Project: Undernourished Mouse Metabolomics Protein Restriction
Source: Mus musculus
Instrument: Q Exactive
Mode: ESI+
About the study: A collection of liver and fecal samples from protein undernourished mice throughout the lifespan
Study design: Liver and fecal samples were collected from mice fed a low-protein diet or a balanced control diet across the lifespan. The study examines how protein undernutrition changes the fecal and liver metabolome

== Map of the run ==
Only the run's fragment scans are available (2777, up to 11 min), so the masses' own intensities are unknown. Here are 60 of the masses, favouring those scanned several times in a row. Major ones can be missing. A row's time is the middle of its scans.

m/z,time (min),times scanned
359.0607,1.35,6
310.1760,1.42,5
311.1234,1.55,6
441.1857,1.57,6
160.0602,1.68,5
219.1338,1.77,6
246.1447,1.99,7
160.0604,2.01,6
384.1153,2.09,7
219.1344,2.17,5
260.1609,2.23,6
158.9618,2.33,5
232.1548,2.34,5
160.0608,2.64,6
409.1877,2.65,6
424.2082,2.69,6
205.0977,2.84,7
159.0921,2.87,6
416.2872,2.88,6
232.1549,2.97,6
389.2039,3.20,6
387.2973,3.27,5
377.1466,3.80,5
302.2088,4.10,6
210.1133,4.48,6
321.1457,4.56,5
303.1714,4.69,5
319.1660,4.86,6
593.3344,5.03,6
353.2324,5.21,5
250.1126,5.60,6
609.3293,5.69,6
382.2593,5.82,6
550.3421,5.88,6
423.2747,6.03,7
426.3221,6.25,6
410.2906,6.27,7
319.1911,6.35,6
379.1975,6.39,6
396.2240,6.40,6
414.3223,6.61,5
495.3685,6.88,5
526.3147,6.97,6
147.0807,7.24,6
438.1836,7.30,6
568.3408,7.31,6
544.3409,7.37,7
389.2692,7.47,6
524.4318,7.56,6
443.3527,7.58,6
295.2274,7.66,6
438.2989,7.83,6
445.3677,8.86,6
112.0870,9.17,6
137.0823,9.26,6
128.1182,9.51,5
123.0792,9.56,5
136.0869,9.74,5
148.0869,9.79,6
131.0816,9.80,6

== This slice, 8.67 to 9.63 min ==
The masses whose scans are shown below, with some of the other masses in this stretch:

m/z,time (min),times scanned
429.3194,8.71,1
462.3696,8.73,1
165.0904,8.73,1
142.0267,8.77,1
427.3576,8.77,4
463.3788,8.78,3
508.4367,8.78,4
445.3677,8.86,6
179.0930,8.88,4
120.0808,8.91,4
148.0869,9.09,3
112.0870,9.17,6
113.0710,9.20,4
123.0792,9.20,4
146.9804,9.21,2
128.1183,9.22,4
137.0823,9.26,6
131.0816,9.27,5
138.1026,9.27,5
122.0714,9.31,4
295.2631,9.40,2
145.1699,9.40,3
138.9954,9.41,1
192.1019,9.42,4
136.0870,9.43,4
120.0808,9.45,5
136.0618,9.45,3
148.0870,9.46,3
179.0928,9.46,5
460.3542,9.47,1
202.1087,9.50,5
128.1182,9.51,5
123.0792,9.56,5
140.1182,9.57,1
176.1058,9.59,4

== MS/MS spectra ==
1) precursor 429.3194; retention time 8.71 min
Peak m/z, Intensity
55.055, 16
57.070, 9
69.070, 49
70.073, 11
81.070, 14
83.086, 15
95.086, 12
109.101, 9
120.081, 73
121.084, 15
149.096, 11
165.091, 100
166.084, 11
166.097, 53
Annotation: Tentatively the lipid FA 18:2 amide of phenylalanine (C27H41NO3, [M+H]+). What was isolated is the M+1 isotope of that ion. (p = 0.50)

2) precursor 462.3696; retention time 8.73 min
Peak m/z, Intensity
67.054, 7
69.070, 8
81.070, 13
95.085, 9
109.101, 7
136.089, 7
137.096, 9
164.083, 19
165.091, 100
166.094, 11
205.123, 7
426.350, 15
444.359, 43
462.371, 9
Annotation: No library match. Formula candidates: C27H48N3O3+, score 0.89; C25H53NO4P+, score 0.11. If right, neutral C27H47N3O3, [M+H]+. If C27H48N3O3+: peaks explained: 444.359 C27H46N3O2+, 426.350 C27H44N3O+, 205.123 C13H17O2+, 165.091 C10H13O2+, 137.096 C9H13O+, 109.101 C8H13+, 95.085 C7H11+, 81.070 C6H9+, 69.070 C5H9+, 67.054 C5H7+. Neutral losses: H2O to 444.359, 2 H2O to 426.350.

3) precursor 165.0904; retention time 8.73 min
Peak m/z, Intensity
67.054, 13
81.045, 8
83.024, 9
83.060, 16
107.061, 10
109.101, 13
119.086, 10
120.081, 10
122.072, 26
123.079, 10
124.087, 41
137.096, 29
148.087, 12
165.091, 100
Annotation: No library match. Formula: undetermined. Neutral losses: CO to 137.096, C2H2O to 123.079, CH2O2 to 119.086. Fragments with one fitting formula: 148.087 C8H10N3+, 137.096 C9H13O+, 124.087 C6H10N3+, 120.081 C8H10N+, 119.086 C9H11+, 109.101 C8H13+, 107.061 C6H7N2+, 67.054 C5H7+.

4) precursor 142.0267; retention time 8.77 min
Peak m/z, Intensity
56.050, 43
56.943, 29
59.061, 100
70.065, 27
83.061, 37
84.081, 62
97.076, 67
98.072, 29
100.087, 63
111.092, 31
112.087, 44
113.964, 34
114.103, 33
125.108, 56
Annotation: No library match. Formula: undetermined.

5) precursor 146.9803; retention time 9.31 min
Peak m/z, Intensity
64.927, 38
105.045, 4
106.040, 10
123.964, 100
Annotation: Likely magnesium adduct ion: MgC2H4N2O2Cl+. (p = 0.69)

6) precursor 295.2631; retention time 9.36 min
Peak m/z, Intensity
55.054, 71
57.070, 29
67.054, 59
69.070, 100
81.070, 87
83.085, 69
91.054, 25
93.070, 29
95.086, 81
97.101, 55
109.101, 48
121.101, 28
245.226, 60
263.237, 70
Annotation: Tentatively the lipid FA 18:1;O methyl ester (C19H36O3, [M+H-H2O]+). (p = 0.66).
Assigned peaks: 55.054 = C4H7+; 57.070 = C4H9+; 67.054 = C5H7+; 69.070 = C5H9+; 81.070 = C6H9+; 83.085 = C6H11+; 91.054 = C7H7+; 93.070 = C7H9+; 95.086 = C7H11+; 97.101 = C7H13+ (C12H22O2 lost); 109.101 = C8H13+ (C11H22O2 lost); 121.101 = C9H13+ (C10H22O2 lost); 245.226 = C18H29+; 263.237 = C18H31O+ (CH4O lost)

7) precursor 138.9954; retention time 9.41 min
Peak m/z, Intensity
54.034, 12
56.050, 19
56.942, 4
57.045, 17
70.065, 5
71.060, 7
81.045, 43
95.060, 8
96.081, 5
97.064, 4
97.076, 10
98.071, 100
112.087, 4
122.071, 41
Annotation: Likely iron adduct ion: FeC4H7N2+. A better scan would help confirm this. (p = 0.89)

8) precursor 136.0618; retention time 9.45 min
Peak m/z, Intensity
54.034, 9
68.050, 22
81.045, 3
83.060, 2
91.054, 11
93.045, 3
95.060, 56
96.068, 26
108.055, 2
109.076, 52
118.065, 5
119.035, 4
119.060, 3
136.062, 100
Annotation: Ion formula C5H6N5+; adduct and structure open.

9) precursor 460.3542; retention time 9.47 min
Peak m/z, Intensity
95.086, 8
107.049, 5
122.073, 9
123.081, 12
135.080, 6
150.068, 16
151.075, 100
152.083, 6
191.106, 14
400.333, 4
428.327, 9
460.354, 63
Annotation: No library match. Formula candidates: C27H46N3O3+, score 0.57. If right, neutral C27H45N3O3, [M+H]+. If C27H46N3O3+: assigned ions: 428.327 C26H42N3O2+, 400.333 C25H42N3O+, 191.106 C12H15O2+, 152.083 C7H10N3O+, 151.075 C9H11O2+, 135.080 C9H11O+, 123.081 C8H11O+, 107.049 C7H7O+, 95.086 C7H11+.

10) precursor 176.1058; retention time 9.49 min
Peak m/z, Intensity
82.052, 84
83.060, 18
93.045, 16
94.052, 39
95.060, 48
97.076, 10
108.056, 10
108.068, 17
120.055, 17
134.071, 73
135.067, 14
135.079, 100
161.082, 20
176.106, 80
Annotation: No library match. Formula: undetermined. Fragments with one fitting formula: 135.067 C6H7N4+, 134.071 C7H8N3+, 120.055 C6H6N3+, 108.056 C5H6N3+.

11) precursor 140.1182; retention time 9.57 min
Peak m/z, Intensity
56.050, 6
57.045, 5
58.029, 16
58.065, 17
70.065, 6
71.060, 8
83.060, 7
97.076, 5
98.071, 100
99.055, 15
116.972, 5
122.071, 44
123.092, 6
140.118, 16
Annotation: C7H14N3+; most likely C7H13N3 as [M+H]+. No structure assigned. (p = 0.88).
Assigned peaks: 56.050 = C3H6N+ (C4H8N2 lost); 57.045 = C2H5N2+ (C5H9N lost); 58.065 = C3H8N+ (C4H6N2 lost); 70.065 = C4H8N+ (C3H6N2 lost); 71.060 = C3H7N2+ (C4H7N lost); 83.060 = C4H7N2+ (C3H7N lost); 97.076 = C5H9N2+ (C2H5N lost); 98.071 = C4H8N3+ (C3H6 lost); 123.092 = C7H11N2+ (NH3 lost); 140.118 = precursor

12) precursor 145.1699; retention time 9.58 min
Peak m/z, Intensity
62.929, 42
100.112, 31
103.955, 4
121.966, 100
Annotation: C8H21N2+; most likely C8H20N2 as [M+H]+. No structure assigned. Some main peaks are unassigned, so the spectrum may be mixed.

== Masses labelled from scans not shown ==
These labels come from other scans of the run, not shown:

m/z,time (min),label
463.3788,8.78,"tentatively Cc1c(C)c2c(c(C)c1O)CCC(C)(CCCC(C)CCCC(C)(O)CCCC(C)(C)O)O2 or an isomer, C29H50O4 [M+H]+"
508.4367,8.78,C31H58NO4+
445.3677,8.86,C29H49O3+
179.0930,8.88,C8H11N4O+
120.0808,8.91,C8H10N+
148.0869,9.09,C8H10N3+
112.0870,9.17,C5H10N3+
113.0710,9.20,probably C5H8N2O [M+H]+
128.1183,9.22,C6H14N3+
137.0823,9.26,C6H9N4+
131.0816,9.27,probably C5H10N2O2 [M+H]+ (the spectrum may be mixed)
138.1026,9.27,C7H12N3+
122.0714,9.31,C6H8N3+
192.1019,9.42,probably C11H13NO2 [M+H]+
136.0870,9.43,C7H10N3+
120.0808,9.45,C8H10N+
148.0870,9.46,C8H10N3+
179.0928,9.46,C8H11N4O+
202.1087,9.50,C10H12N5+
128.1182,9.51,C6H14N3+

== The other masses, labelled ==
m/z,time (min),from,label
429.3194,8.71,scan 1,perhaps an isotope peak of C27H42NO3+
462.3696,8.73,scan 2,unknown
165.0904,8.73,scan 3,unknown
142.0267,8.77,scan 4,unknown
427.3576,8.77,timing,probably [M+H-2H2O]+ of the molecule that gives 463.3788 (C29H50O4)
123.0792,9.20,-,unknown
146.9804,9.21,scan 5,probably a magnesium adduct ion
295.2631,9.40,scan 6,"tentatively FA 18:1;O methyl ester, C19H36O3 [M+H-H2O]+"
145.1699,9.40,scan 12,probably C8H20N2 [M+H]+ (the spectrum may be mixed)
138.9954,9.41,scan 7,probably an iron adduct ion
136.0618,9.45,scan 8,probably C5H6N5+
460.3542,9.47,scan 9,unknown
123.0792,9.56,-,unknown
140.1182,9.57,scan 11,probably C7H13N3 [M+H]+
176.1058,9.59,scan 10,unknown

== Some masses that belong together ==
- At 8.78 min, 2 masses probably come from one molecule, tentatively Cc1c(C)c2c(c(C)c1O)CCC(C)(CCCC(C)CCCC(C)(O)CCCC(C)(C)O)O2 or an isomer (C29H50O4): 463.3788 [M+H]+ and 427.3576 [M+H-2H2O]+.